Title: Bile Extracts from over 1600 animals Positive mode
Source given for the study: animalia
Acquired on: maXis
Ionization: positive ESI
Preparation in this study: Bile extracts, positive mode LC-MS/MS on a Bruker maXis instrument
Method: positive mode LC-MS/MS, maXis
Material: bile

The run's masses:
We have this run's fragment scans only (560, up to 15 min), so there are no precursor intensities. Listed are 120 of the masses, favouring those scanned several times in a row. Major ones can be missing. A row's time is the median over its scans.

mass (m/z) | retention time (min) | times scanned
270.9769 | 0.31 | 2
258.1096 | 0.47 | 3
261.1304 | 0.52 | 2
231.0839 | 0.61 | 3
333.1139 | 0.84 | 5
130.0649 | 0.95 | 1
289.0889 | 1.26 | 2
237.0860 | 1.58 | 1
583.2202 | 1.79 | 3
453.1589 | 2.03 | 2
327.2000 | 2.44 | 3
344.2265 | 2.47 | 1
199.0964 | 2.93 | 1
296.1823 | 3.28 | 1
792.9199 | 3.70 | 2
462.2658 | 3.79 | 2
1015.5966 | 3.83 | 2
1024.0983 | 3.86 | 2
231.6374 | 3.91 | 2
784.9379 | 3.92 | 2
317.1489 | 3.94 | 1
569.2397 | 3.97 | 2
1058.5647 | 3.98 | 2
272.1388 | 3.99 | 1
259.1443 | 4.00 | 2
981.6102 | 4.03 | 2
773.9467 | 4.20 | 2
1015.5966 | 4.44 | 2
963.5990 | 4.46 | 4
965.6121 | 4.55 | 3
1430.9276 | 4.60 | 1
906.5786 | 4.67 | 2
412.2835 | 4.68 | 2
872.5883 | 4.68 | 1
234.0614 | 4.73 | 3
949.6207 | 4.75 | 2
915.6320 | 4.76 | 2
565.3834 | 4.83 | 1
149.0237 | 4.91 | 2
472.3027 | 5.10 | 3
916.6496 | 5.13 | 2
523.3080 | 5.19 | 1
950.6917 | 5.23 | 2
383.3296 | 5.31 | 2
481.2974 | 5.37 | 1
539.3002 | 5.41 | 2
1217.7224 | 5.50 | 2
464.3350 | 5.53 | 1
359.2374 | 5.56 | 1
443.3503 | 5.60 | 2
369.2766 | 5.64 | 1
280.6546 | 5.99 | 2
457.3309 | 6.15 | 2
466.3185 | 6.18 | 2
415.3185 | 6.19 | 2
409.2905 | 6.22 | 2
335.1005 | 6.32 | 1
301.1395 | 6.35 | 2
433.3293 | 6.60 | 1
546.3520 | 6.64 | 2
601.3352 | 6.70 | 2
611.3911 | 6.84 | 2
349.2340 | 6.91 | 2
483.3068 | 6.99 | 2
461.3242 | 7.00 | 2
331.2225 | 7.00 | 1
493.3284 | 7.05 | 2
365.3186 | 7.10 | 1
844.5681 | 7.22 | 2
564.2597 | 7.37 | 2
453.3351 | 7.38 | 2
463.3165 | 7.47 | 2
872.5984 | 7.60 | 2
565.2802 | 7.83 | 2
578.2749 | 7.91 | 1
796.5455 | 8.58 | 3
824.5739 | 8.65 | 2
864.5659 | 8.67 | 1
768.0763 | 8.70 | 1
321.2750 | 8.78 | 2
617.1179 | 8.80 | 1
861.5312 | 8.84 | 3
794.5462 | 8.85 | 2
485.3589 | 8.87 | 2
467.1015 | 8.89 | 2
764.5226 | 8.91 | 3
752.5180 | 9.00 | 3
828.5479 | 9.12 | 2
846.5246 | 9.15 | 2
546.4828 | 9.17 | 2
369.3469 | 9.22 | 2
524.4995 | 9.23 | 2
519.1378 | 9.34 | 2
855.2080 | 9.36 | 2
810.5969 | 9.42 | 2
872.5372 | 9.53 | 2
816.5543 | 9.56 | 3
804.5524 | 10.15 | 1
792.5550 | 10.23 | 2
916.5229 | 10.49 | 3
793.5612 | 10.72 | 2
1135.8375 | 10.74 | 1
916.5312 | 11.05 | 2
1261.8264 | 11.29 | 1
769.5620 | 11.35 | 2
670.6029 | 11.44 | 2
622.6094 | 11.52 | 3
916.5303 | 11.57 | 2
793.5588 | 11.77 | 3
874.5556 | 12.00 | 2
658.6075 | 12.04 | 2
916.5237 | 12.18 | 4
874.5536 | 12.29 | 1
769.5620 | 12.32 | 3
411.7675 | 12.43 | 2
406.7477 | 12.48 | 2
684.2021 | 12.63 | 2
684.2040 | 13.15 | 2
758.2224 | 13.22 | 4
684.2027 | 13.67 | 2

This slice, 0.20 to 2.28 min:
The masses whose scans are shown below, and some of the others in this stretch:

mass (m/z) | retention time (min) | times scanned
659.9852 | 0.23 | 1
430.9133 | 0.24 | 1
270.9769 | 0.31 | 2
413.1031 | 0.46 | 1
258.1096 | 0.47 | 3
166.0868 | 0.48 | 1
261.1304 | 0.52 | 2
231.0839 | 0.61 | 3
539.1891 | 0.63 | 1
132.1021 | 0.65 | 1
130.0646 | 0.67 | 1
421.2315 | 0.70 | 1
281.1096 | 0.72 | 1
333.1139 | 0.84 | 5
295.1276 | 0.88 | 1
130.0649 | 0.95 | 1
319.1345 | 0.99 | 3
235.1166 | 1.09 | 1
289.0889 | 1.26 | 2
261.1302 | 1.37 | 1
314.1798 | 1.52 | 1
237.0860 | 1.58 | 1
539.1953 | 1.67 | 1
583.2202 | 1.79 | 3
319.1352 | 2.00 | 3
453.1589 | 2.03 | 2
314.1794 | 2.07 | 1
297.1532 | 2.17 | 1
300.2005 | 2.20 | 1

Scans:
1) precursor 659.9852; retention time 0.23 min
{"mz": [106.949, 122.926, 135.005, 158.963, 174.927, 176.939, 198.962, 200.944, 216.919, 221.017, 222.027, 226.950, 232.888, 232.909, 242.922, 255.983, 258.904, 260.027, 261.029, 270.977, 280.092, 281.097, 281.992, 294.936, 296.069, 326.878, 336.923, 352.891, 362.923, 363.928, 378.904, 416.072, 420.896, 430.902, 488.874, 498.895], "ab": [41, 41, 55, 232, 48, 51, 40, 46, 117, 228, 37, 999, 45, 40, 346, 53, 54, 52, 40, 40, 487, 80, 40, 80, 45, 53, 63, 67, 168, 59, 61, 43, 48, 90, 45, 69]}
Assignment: Likely inorganic or metal-containing ion. A better scan would help confirm this.

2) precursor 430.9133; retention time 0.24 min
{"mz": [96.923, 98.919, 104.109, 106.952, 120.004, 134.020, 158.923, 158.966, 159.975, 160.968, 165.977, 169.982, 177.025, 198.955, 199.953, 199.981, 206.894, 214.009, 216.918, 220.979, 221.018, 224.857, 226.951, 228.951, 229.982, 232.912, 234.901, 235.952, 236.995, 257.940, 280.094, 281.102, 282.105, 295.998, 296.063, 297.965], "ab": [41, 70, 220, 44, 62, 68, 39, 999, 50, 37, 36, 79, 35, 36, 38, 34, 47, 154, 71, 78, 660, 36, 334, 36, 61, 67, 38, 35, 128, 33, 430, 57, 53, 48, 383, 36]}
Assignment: Likely salt cluster ion. A better scan would help confirm this.

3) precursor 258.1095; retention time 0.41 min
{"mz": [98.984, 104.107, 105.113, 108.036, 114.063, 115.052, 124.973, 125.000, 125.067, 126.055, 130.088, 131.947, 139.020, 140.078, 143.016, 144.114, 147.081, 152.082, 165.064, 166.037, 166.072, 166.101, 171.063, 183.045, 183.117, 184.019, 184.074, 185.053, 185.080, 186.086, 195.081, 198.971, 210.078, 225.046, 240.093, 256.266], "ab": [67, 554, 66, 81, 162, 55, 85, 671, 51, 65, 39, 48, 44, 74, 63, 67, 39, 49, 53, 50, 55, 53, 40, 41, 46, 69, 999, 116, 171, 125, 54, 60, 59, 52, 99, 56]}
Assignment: The ion is C8H21NO6P+. Class: Glycerophospholipids. A better scan would help confirm this.
Peaks:
- 126.055 C6H8NO2+
- 125.000 C2H6O4P+ loss of C6H15NO2
- 104.107 C5H14NO+ loss of C3H7O5P
- 98.984 H4O4P+ loss of C8H17NO2

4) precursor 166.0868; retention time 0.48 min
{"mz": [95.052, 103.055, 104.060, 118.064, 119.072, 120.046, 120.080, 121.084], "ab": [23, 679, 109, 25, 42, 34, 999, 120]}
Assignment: Phenylalanine, NC(Cc1ccccc1)C(=O)O; C9H11NO2, [M+H]+. No standard was run. Class: Carboxylic acids and derivatives.
Peaks:
- 120.080 C8H10N+ phenylalanine immonium
- 103.055 C8H7+ loss of CH5NO2
Candidates for C9H11NO2 [M+H]+, with the chance of each:
- Phenylalanine, NC(Cc1ccccc1)C(=O)O 0.92
- other 0.08

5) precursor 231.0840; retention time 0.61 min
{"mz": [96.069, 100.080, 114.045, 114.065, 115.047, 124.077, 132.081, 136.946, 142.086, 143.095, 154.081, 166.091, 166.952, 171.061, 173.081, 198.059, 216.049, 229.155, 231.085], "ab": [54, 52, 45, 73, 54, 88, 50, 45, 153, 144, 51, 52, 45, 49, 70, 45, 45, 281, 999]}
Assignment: By mass alone: 114.065 C4H8N3O+.

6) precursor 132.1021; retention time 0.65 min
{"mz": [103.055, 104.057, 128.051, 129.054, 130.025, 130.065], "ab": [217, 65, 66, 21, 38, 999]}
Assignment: Tentative composition C6H14NO2+. Some main peaks are unassigned, so the spectrum may be mixed.

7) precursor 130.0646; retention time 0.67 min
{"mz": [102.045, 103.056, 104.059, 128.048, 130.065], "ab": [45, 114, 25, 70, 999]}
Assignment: The ion is C9H8N+. A better scan would help confirm this.

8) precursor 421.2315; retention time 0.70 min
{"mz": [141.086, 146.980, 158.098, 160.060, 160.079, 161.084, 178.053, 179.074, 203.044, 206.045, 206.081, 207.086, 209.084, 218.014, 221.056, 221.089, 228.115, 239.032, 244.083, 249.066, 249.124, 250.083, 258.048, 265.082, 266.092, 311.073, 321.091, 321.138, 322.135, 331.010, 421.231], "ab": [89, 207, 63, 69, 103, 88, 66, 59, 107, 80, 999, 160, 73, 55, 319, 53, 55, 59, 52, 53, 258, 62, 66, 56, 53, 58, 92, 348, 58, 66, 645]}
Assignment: [M+Na]+ of C18H39O7P; best candidate, uncertain: Tri(butoxyethyl)phosphate, CCCCOCCOP(=O)(OCCOCCCC)OCCOCCCC. Class: Organic phosphoric acids and derivatives. A better scan would help confirm this.
Peaks:
- 421.231 precursor
- 265.082 C8H19NaO6P+ loss of C10H20O
- 203.044 C6H13NaO4P+
- 146.980 C2H5NaO4P+
Candidates for C18H39O7P [M+Na]+, with the chance of each:
- Tri(butoxyethyl)phosphate, CCCCOCCOP(=O)(OCCOCCCC)OCCOCCCC 0.59
- other 0.41

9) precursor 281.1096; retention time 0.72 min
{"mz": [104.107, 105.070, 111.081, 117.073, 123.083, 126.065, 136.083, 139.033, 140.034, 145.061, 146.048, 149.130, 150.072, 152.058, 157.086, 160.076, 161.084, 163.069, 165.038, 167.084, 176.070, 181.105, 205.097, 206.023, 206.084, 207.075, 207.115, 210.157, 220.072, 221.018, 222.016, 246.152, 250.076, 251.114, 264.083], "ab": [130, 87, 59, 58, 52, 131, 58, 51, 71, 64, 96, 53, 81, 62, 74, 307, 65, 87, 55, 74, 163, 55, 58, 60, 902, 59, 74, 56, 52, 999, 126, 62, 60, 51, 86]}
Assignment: Tentative composition C13H17N2O5+. A better scan would help confirm this. Some main peaks are unassigned, so the spectrum may be mixed.

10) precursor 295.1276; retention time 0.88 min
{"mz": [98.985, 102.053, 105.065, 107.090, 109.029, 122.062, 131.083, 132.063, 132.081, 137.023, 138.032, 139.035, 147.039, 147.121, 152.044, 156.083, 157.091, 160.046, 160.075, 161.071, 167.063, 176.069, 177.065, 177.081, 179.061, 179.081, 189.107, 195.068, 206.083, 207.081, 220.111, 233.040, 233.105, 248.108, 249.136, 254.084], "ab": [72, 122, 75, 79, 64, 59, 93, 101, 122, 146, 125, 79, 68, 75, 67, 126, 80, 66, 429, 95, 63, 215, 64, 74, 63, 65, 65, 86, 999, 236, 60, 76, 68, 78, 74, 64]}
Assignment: Candidate ion formulas, none certain: C14H19N2O5+, score 0.52. The first would be C14H18N2O5 as [M+H]+. If C14H19N2O5+: assigned ions: 206.083 C11H12NO3+, 179.081 C9H11N2O2+, 179.061 C12H7N2+, 177.065 C9H9N2O2+, 176.069 C10H10NO2+, 161.071 C9H9N2O+, 160.075 C10H10NO+, 147.039 C4H7N2O4+, 139.035 C2H7N2O5+, 137.023 C7H5O3+, 132.081 C9H10N+, 131.083 C5H11N2O2+, 109.029 C6H5O2+, 105.065 C3H9N2O2+, 102.053 C4H8NO2+.

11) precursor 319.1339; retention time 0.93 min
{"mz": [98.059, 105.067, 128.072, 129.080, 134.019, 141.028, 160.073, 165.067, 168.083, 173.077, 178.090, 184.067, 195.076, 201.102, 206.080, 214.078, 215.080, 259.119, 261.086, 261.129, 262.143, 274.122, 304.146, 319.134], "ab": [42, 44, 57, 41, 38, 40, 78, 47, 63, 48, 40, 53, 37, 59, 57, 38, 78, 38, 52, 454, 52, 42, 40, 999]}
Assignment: Losses from the precursor: C6H10O4 to 173.077. By mass alone: 141.028 C5H5N2O3+.

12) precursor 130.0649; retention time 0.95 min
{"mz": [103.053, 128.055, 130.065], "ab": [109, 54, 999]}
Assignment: The ion is C9H8N+. A better scan would help confirm this.
Peaks:
- 130.065 precursor
- 103.053 C8H7+ loss of HCN

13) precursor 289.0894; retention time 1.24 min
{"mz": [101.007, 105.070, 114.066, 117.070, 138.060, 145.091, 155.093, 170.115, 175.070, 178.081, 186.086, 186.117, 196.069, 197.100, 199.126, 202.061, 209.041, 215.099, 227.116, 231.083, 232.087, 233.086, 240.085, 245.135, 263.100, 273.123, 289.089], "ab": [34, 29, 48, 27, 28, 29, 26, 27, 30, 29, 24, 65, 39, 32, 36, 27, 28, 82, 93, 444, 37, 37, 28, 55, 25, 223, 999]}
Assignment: By mass alone: 117.070 C9H9+, 105.070 C8H9+.

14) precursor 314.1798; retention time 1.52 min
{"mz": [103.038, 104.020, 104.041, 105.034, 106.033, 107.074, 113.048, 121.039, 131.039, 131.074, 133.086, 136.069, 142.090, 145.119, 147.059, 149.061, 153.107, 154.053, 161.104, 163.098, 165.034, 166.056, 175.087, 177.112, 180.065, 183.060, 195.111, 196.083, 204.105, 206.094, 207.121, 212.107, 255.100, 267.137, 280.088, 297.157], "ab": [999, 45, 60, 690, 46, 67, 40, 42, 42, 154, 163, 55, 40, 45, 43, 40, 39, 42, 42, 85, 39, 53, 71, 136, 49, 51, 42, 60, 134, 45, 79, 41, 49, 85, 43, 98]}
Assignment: Candidate ion formulas, none certain: C12H28NO8+, score 0.52. The first would be C12H24O8 as [M+NH4]+. If C12H28NO8+: fragment formulas: 207.121 C9H19O5+, 196.083 C6H14NO6+, 177.112 C8H17O4+, 149.061 C9H9O2+, 133.086 C6H13O3+, 105.034 C7H5O+, 103.038 C4H7O3+.

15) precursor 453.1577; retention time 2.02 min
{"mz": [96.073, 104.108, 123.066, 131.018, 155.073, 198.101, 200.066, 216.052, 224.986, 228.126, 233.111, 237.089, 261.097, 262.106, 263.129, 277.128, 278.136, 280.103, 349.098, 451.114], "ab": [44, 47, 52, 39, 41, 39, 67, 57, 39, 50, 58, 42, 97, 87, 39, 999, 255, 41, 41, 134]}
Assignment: Ion C19H25N4O9+, likely [M+H]+ of C19H24N4O9; structure open. Class: Organooxygen compounds.
Peaks:
- 349.098 C11H17N4O9+ loss of C8H8
- 280.103 C10H18NO8+ loss of C9H7N3O
- 216.052 C8H10NO6+
- 200.066 C7H10N3O4+

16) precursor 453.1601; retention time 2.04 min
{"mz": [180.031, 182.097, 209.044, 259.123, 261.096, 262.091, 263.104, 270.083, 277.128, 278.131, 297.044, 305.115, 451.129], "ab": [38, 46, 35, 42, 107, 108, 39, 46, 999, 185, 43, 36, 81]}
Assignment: Ion C19H25N4O9+, likely [M+H]+ of C19H24N4O9; structure open. Class: Organooxygen compounds.
Peaks:
- 297.044 C10H9N4O7+ loss of C9H16O2
- 270.083 C8H16NO9+ loss of C11H9N3
- 262.091 C10H16NO7+ loss of C9H9N3O2
- 182.097 C13H12N+

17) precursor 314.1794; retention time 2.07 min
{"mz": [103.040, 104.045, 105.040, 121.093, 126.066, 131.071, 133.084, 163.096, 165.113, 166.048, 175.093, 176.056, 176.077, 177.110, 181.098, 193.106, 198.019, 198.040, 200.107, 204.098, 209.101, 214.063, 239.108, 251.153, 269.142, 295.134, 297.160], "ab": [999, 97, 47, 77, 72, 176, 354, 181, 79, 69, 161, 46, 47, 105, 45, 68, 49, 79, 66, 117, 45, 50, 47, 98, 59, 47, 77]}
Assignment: Tentative composition C12H28NO8+.
Peaks:
- 209.101 C8H17O6+ loss of C4H11NO2
- 193.106 C8H17O5+ loss of C4H11NO3
- 165.113 C7H17O4+ loss of C5H11NO4
- 163.096 C7H15O4+ loss of C5H13NO4
- 133.084 C6H13O3+ loss of C6H15NO5
- 131.071 C6H11O3+

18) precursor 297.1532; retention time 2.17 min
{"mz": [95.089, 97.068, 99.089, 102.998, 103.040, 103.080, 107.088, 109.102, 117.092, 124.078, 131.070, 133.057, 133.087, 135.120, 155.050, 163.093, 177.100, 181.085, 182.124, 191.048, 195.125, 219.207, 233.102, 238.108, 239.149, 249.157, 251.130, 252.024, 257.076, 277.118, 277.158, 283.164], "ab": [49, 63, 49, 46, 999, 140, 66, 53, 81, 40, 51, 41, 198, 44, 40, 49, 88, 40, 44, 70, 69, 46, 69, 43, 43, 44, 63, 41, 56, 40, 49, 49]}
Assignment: Ion C12H25O8+, likely [M+H]+ of C12H24O8; structure open.
Peaks:
- 239.149 C10H23O6+ loss of C2H2O2
- 233.102 C10H17O6+
- 131.070 C6H11O3+ loss of C6H14O5
- 109.102 C8H13+
- 103.040 C4H7O3+ loss of C8H18O5

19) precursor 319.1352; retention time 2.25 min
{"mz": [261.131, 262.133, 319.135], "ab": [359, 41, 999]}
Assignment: Tentative composition C12H24NaO8+.

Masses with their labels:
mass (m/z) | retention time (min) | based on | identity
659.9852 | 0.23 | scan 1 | probably an inorganic or metal-containing ion
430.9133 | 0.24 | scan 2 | probably a salt cluster ion
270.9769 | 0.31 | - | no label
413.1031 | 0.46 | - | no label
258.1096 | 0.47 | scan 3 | probably C8H21NO6P+
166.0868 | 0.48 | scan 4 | Phenylalanine, C9H11NO2 [M+H]+
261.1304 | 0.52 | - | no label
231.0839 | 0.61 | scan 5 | no label
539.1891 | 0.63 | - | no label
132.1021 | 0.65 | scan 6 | tentatively C6H14NO2+ (the spectrum may be mixed)
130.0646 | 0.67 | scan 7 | probably C9H8N+
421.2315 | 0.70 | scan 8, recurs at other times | tentatively Tri(butoxyethyl)phosphate, C18H39O7P [M+Na]+, usually a lab contaminant (perhaps background, or a peak's tail)
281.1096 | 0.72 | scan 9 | tentatively C13H17N2O5+ (the spectrum may be mixed)
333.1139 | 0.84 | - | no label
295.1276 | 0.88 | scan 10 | no label
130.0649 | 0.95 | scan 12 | probably C9H8N+
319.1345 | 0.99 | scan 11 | no label
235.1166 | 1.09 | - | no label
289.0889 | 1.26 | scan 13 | no label
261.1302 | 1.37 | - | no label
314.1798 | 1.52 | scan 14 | no label
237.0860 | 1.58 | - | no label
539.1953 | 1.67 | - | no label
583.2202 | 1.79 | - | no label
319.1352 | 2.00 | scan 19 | tentatively C12H24NaO8+
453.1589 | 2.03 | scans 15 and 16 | probably C19H24N4O9 [M+H]+
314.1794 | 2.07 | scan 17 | tentatively C12H28NO8+
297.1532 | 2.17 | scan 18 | probably C12H24O8 [M+H]+
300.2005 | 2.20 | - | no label